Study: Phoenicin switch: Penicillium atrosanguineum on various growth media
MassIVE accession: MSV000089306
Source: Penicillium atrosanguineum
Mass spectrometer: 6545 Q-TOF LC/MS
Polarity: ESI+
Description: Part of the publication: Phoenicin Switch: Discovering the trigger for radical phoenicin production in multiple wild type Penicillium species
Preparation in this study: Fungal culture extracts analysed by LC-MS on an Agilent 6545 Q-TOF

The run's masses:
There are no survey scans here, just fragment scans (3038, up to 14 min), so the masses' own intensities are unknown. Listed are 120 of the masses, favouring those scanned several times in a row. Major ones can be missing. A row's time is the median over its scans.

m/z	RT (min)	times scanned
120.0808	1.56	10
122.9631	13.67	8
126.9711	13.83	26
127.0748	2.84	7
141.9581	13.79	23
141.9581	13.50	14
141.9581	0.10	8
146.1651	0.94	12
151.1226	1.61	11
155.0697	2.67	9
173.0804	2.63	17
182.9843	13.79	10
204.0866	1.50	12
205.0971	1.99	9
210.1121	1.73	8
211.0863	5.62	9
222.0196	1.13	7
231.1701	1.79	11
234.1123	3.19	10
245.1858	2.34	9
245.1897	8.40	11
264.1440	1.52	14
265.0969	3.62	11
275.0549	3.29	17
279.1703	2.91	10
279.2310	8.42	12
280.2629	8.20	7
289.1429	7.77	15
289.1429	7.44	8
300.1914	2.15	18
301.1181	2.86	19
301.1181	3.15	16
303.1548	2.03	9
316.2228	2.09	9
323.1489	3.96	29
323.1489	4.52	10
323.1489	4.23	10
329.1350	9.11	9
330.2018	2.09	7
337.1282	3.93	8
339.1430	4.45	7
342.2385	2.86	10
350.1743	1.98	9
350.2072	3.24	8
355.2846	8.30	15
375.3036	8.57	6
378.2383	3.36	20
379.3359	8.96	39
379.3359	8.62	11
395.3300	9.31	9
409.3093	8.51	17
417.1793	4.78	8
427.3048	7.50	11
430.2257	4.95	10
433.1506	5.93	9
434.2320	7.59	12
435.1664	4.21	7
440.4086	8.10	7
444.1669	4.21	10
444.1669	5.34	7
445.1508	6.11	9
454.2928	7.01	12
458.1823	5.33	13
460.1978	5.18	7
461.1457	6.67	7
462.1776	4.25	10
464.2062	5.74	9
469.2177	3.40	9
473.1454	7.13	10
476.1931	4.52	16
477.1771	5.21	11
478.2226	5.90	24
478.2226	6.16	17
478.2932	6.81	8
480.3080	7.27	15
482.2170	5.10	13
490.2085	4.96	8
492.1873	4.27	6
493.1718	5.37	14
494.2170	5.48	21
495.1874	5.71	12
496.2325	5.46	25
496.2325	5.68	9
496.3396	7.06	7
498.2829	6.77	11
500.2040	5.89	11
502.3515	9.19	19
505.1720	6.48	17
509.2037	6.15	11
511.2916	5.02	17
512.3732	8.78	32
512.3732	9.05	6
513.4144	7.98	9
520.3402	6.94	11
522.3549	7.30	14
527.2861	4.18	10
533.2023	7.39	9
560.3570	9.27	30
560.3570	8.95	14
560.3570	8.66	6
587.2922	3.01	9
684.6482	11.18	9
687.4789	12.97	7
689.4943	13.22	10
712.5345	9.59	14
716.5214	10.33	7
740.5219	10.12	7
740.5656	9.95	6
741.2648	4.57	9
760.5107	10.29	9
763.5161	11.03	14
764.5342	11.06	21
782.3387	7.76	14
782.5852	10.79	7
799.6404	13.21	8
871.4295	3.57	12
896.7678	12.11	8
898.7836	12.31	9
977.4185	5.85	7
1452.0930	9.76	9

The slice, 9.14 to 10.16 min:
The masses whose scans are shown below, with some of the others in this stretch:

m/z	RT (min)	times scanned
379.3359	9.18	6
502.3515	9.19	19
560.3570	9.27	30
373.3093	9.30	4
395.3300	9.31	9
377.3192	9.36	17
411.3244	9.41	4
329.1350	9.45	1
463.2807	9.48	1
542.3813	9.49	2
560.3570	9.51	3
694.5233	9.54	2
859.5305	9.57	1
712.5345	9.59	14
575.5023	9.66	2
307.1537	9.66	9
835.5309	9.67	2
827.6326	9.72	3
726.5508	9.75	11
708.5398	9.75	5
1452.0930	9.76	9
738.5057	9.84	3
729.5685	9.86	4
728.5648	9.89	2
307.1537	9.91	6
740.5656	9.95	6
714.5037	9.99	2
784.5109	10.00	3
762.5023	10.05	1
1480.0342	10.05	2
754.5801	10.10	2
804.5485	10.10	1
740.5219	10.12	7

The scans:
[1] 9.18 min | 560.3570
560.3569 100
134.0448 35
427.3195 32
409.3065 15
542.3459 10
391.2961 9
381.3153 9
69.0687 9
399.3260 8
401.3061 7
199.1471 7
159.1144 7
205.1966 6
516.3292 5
C32H50NO7+; most likely C32H49NO7 as [M+H]+. No structure assigned. A better scan would help confirm this. Estimated probability 0.87.
Fragment ions: 134.0448 C4H8NO4+ | 199.1471 C15H19+ | 381.3153 C27H41O+ | 399.3260 C27H43O2+ | 427.3195 C28H43O3+ | 542.3459 C32H48NO6+ (loss of H2O) | 560.3569 C32H50NO7+ (precursor)

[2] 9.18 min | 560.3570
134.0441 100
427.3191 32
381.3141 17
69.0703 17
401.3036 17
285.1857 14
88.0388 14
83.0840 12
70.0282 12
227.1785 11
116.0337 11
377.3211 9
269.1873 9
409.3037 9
C32H50NO7+; most likely C32H49NO7 as [M+H]+. No structure assigned. Estimated probability 0.74.
Fragment ions: 69.0703 C5H9+ | 70.0282 C3H4NO+ | 88.0388 C3H6NO2+ | 116.0337 C4H6NO3+ | 134.0441 C4H8NO4+ | 227.1785 C17H23+ | 377.3211 C28H41+ | 381.3141 C27H41O+ | 401.3036 C26H41O3+ | 427.3191 C28H43O3+

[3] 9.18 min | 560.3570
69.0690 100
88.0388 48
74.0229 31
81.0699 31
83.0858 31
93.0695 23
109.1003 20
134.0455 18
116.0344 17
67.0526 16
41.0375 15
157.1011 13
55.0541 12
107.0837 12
C32H50NO7+; most likely C32H49NO7 as [M+H]+. No structure assigned. Estimated probability 0.90. Class: Steroids and steroid derivatives.
Fragment ions: 55.0541 C4H7+ | 69.0690 C5H9+ | 74.0229 C2H4NO2+ | 81.0699 C6H9+ | 83.0858 C6H11+ | 88.0388 C3H6NO2+ | 93.0695 C7H9+ | 109.1003 C8H13+ | 116.0344 C4H6NO3+ | 134.0455 C4H8NO4+ | 157.1011 C12H13+

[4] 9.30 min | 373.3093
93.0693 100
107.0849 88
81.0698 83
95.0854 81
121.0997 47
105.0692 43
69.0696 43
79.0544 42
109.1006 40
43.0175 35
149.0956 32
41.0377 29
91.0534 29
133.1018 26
Ion formula C25H41O2+; adduct and structure open. Estimated probability 0.99. Class: Prenol lipids.
Fragment ions: 41.0377 C3H5+ | 43.0175 C2H3O+ | 69.0696 C5H9+ | 79.0544 C6H7+ | 81.0698 C6H9+ | 91.0534 C7H7+ | 93.0693 C7H9+ | 95.0854 C7H11+ | 105.0692 C8H9+ | 107.0849 C8H11+ | 109.1006 C8H13+ | 133.1018 C10H13+ | 149.0956 C10H13O+

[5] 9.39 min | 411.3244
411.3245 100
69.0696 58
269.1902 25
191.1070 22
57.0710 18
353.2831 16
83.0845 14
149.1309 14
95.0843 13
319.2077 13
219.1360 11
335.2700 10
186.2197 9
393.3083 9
Ion formula C28H43O2+; adduct and structure open. A better scan would help confirm this. Estimated probability 0.98.
Fragment ions: 69.0696 C5H9+ | 83.0845 C6H11+ | 191.1070 C12H15O2+ | 269.1902 C19H25O+ | 353.2831 C25H37O+ (loss of C3H6O) | 411.3245 C28H43O2+ (precursor)
Structure candidates for C28H42O2 [M+H]+, most likely first: CC(C)C(C)C=CC(C)C1CCC2C3=CC(=O)C4(O)CC=CCC4(C)C3CCC21C (10%) | cyathisterone, CC(C)C(C)C=CC(C)C1CCC2C3=CC(=O)C4CC(=O)CCC4(C)C3CCC21C (7%) | something else (83%)

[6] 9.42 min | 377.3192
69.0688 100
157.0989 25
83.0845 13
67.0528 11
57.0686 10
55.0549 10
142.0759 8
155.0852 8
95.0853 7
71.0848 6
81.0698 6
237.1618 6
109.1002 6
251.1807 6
Ion formula C28H41+; adduct and structure open. A better scan would help confirm this. Estimated probability 0.94.
Fragment ions: 55.0549 C4H7+ | 69.0688 C5H9+ | 71.0848 C5H11+ | 81.0698 C6H9+ | 83.0845 C6H11+ | 95.0853 C7H11+ | 109.1002 C8H13+ | 155.0852 C12H11+

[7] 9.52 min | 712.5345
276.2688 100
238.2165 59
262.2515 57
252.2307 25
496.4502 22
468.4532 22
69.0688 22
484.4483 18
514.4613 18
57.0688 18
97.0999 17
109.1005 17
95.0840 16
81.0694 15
Likely the lipid HexCer 34:3;O3 (C40H73NO9, [M+H]+). Estimated probability 0.87.
Fragment ions: 69.0688 C5H9+ | 81.0694 C6H9+ | 109.1005 C8H13+ | 238.2165 C15H28NO+ | 276.2688 C19H34N+ | 514.4613 C34H60NO2+

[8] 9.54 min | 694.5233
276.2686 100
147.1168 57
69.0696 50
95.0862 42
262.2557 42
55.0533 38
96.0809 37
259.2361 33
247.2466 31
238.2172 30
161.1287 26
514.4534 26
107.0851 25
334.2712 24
Ion formula probably C40H72NO8+. Another ion of the same compound would help confirm this. Estimated probability 0.83.
Fragment ions: 55.0533 C4H7+ | 69.0696 C5H9+ | 95.0862 C7H11+ | 96.0809 C6H10N+ | 107.0851 C8H11+ | 147.1168 C11H15+ | 238.2172 C15H28NO+ | 276.2686 C19H34N+ | 514.4534 C38H58+•

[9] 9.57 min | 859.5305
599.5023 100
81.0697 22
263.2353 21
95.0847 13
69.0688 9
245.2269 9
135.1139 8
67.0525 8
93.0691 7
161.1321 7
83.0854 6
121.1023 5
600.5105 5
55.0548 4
A weak lead: PI 36:4, C45H79O13P, [M+H]+. Estimated probability 0.67.
Fragment ions: 55.0548 C4H7+ | 81.0697 C6H9+ | 83.0854 C6H11+ | 93.0691 C7H9+ | 95.0847 C7H11+ | 161.1321 C12H17+ | 245.2269 C18H29+ | 599.5023 C39H67O4+

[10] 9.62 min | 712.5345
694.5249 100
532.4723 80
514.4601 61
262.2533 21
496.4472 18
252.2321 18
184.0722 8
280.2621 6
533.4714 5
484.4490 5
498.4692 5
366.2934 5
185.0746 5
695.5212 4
Lipid HexCer 34:3;O3 (C40H73NO9, [M+H]+); chains and positions are not fixed. Estimated probability 0.96.
Fragment ions: 252.2321 C16H30NO+ | 262.2533 C18H32N+ | 514.4601 C34H60NO2+ | 532.4723 C34H62NO3+ | 533.4714 C38H61O+ | 694.5249 C40H72NO8+ (loss of H2O)

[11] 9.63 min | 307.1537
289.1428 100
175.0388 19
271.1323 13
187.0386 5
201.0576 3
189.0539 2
C17H23O5+; most likely C17H22O5 as [M+H]+. No structure assigned. Estimated probability 0.96.
Fragment ions: 175.0388 C10H7O3+ | 271.1323 C17H19O3+ (loss of 2 H2O) | 289.1428 C17H21O4+ (loss of H2O)

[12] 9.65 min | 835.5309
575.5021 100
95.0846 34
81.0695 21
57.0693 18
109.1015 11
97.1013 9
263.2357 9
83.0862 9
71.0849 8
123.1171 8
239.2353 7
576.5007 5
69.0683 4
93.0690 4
C43H80O13P+; most likely C43H79O13P as [M+H]+. No structure assigned. Estimated probability 0.95. Class: Glycerophospholipids.
Fragment ions: 57.0693 C4H9+ | 71.0849 C5H11+ | 81.0695 C6H9+ | 83.0862 C6H11+ | 93.0690 C7H9+ | 95.0846 C7H11+ | 97.1013 C7H13+ | 109.1015 C8H13+ | 123.1171 C9H15+ | 575.5021 C37H67O4+

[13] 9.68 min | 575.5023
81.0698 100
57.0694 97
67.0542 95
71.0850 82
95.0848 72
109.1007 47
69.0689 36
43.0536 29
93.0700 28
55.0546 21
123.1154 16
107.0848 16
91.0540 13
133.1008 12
C37H67O4+; most likely C37H68O5 as [M+H-H2O]+. No structure assigned. Estimated probability 0.92. Class: Glycerolipids.
Fragment ions: 43.0536 C3H7+ | 55.0546 C4H7+ | 57.0694 C4H9+ | 67.0542 C5H7+ | 69.0689 C5H9+ | 71.0850 C5H11+ | 81.0698 C6H9+ | 91.0540 C7H7+ | 93.0700 C7H9+ | 95.0848 C7H11+ | 107.0848 C8H11+ | 109.1007 C8H13+ | 133.1008 C10H13+

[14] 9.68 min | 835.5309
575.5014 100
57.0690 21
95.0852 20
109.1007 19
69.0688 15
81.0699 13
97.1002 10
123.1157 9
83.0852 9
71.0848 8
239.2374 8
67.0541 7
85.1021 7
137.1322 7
C43H80O13P+; most likely C43H79O13P as [M+H]+. No structure assigned. Estimated probability 0.96.
Fragment ions: 57.0690 C4H9+ | 67.0541 C5H7+ | 69.0688 C5H9+ | 71.0848 C5H11+ | 81.0699 C6H9+ | 83.0852 C6H11+ | 85.1021 C6H13+ | 95.0852 C7H11+ | 97.1002 C7H13+ | 109.1007 C8H13+ | 137.1322 C10H17+ | 239.2374 C16H31O+ | 575.5014 C37H67O4+

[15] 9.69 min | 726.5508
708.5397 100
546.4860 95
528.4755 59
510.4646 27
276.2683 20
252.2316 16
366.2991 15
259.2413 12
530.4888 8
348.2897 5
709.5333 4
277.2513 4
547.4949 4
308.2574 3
Ion formula C41H76NO9+; adduct and structure open. Estimated probability 1.00.
Fragment ions: 252.2316 C16H30NO+ | 259.2413 C19H31+ | 276.2683 C19H34N+ | 348.2897 C22H38NO2+ | 366.2991 C22H40NO3+ | 528.4755 C35H62NO2+ | 546.4860 C35H64NO3+ | 708.5397 C41H74NO8+ (loss of H2O)

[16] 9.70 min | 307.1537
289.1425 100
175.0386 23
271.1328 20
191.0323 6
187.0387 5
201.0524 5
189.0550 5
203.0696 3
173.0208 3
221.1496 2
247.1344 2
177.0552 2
C17H23O5+; most likely C17H22O5 as [M+H]+. No structure assigned. Estimated probability 0.95.
Fragment ions: 175.0386 C10H7O3+ | 189.0550 C11H9O3+ | 271.1328 C17H19O3+ (loss of 2 H2O) | 289.1425 C17H21O4+ (loss of H2O)

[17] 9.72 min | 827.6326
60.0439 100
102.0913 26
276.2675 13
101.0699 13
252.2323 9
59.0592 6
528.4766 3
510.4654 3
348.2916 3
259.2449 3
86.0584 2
Low-mass fragments fit 102.0913 C5H12NO+, 60.0439 C2H6NO+. No formula scored well. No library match.

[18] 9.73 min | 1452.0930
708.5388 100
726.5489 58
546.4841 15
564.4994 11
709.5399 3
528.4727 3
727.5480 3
Ion formula C82H151N2O18+; adduct and structure open. Another ion of the same compound would help confirm this. Much of the strong signal is not assigned to this ion.

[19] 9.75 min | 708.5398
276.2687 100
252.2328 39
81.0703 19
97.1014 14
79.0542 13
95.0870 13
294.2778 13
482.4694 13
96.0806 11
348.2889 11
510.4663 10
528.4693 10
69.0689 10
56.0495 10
C41H74NO8+; most likely C41H73NO8 as [M+H]+. No structure assigned. Estimated probability 0.72.
Fragment ions: 56.0495 C3H6N+ | 69.0689 C5H9+ | 79.0542 C6H7+ | 81.0703 C6H9+ | 96.0806 C6H10N+ | 97.1014 C7H13+ | 252.2328 C16H30NO+ | 276.2687 C19H34N+ | 348.2889 C22H38NO2+ | 510.4663 C35H60NO+ | 528.4693 C39H60+•

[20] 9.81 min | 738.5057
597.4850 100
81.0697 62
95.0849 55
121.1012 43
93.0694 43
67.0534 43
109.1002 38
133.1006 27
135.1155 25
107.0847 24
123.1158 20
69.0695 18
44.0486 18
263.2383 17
Lipid: PE 36:5 (C41H72NO8P, [M+H]+).
Fragment ions: 44.0486 C2H6N+ | 67.0534 C5H7+ | 69.0695 C5H9+ | 81.0697 C6H9+ | 93.0694 C7H9+ | 95.0849 C7H11+ | 107.0847 C8H11+ | 109.1002 C8H13+ | 121.1012 C9H13+ | 123.1158 C9H15+ | 133.1006 C10H13+

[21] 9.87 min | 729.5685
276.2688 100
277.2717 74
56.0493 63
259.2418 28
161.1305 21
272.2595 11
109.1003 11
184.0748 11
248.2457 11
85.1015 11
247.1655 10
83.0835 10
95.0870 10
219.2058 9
Likely the lipid HexCer 35:2;O3 (C41H77NO9, [M+H]+). What was isolated is the M+1 isotope of that ion. Estimated probability 0.83.

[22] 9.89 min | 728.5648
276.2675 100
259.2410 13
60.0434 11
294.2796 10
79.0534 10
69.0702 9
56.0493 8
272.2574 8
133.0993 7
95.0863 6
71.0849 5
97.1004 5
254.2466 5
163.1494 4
Lipid HexCer 35:2;O3 (C41H77NO9, [M+H]+); chains and positions are not fixed. Estimated probability 0.91.
Fragment ions: 56.0493 C3H6N+ | 60.0434 C2H6NO+ | 69.0702 C5H9+ | 71.0849 C5H11+ | 79.0534 C6H7+ | 95.0863 C7H11+ | 97.1004 C7H13+ | 259.2410 C19H31+ | 272.2574 C16H34NO2+ | 276.2675 C19H34N+ | 294.2796 C19H36NO+

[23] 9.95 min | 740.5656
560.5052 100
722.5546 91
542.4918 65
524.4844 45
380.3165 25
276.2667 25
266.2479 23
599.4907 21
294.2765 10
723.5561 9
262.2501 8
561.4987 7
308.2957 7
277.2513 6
Ion formula C42H78NO9+; adduct and structure open. Estimated probability 1.00.
Fragment ions: 266.2479 C17H32NO+ | 380.3165 C23H42NO3+ | 542.4918 C36H64NO2+ | 722.5546 C42H76NO8+ (loss of H2O)

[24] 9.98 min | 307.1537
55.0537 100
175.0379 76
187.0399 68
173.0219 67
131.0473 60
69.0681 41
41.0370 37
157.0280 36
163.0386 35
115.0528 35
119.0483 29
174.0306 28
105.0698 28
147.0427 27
Ion formula C17H23O5+; adduct and structure open. A better scan would help confirm this.

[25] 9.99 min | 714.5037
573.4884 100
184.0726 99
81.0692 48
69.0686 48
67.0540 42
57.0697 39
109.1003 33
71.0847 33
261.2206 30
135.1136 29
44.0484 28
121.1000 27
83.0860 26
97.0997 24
Ion formula probably C37H74NNaO8P+. Estimated probability 0.74.
Fragment ions: 57.0697 C4H9+ | 67.0540 C5H7+ | 71.0847 C5H11+ | 81.0692 C6H9+ | 83.0860 C6H11+ | 109.1003 C8H13+ | 261.2206 C18H29O+

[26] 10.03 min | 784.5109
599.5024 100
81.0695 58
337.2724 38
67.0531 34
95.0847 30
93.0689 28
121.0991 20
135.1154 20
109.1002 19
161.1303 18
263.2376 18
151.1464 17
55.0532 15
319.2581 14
phosphatidylserine; PS 36:4; C42H74NO10P; [M+H]+.
Fragment ions: 55.0532 C4H7+ | 81.0695 C6H9+ | 93.0689 C7H9+ | 95.0847 C7H11+ | 109.1002 C8H13+ | 263.2376 C18H31O+ | 599.5024 C39H67O4+

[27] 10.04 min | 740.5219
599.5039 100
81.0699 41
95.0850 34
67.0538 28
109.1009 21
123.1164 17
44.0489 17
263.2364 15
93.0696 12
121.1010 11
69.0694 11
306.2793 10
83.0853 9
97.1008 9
Level 3: PE 36:4 | C41H74NO8P | [M+H]+.
Fragment ions: 44.0489 C2H6N+ | 67.0538 C5H7+ | 69.0694 C5H9+ | 81.0699 C6H9+ | 83.0853 C6H11+ | 93.0696 C7H9+ | 95.0850 C7H11+ | 97.1008 C7H13+ | 109.1009 C8H13+ | 121.1010 C9H13+ | 123.1164 C9H15+ | 263.2364 C18H31O+ | 306.2793 C20H36NO+ | 599.5039 C39H67O4+

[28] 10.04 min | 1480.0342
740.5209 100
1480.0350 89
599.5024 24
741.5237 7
Comes out with scan 27, and the two masses fit one molecule, C41H74NO8P, as [M+H]+ there and [2M+H]+ here. The ion is then C82H149N2O16P2+.

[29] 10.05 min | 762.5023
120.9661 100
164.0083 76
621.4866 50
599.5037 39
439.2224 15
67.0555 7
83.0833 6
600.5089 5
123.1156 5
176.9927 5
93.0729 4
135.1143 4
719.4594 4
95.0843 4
Appears at about the same time as scan 27, and together they fit one molecule, C41H74NO8P, as [M+H]+ there and [M+Na]+ here. That would make the ion C41H74NNaO8P+.
Fragment ions: 164.0083 C2H8NNaO4P+ | 176.9927 C3H7NaO5P+ | 439.2224 C21H37NaO6P+ | 599.5037 C39H67O4+

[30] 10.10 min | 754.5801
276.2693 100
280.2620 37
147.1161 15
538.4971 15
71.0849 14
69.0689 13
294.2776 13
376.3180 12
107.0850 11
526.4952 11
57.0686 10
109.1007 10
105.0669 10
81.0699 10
C43H80NO9+; most likely C43H79NO9 as [M+H]+. No structure assigned. Estimated probability 0.87.
Fragment ions: 69.0689 C5H9+ | 71.0849 C5H11+ | 81.0699 C6H9+ | 107.0850 C8H11+ | 109.1007 C8H13+ | 147.1161 C11H15+ | 276.2693 C19H34N+

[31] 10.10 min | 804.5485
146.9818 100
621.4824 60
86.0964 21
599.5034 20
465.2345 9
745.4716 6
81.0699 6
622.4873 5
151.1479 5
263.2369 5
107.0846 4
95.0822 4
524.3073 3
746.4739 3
C44H80NNaO8P+; most likely C44H80NO8P as [M+Na]+. No structure assigned. Estimated probability 0.93.
Fragment ions: 81.0699 C6H9+ | 86.0964 C5H12N+ | 107.0846 C8H11+ | 146.9818 C2H5NaO4P+ | 151.1479 C11H19+ | 263.2369 C18H31O+ | 599.5034 C39H67O4+

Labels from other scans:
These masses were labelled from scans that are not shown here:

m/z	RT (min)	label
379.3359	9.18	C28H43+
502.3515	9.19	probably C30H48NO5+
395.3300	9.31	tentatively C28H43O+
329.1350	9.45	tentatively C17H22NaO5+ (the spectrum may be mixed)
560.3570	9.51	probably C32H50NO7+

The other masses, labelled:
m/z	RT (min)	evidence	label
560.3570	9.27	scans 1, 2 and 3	probably C32H49NO7 [M+H]+
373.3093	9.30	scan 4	C25H41O2+
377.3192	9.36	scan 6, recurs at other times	probably C28H41+ (perhaps background, or a peak's tail)
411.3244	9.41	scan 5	probably C28H43O2+
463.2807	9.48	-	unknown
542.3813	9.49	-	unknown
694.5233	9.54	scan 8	tentatively C40H72NO8+
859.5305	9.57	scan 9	tentatively PI 36:4, C45H79O13P [M+H]+
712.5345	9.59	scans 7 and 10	likely HexCer 34:3;O3, C40H73NO9 [M+H]+
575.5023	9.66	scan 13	probably C37H68O5 [M+H-H2O]+
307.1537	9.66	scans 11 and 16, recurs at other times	probably C17H22O5 [M+H]+ (perhaps background, or a peak's tail)
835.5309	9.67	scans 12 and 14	probably C43H79O13P [M+H]+
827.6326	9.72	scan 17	unknown
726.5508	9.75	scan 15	C41H76NO9+
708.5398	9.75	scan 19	probably C41H73NO8 [M+H]+
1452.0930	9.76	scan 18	probably C82H151N2O18+ (the spectrum may be mixed)
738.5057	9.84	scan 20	PE 36:5, C41H72NO8P [M+H]+
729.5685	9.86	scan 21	perhaps an isotope peak of C41H78NO9+
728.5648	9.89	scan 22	HexCer 35:2;O3, C41H77NO9 [M+H]+
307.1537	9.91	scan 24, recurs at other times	probably C17H23O5+ (perhaps background, or a peak's tail)
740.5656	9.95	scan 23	C42H78NO9+
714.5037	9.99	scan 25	tentatively C37H74NNaO8P+
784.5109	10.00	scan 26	PS 36:4, C42H74NO10P [M+H]+
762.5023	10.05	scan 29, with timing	probably [M+Na]+ of the molecule that gives 740.5219 (PE 36:4)
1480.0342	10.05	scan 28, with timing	probably [2M+H]+ of the molecule that gives 740.5219 (PE 36:4)
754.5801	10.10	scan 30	probably C43H79NO9 [M+H]+
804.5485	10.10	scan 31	probably C44H80NO8P [M+Na]+
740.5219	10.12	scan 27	PE 36:4, C41H74NO8P [M+H]+

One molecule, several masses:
- At 10.12 min, 3 masses probably come from one molecule, PE 36:4 (C41H74NO8P): 740.5219 [M+H]+, 762.5023 [M+Na]+ and 1480.0342 [2M+H]+.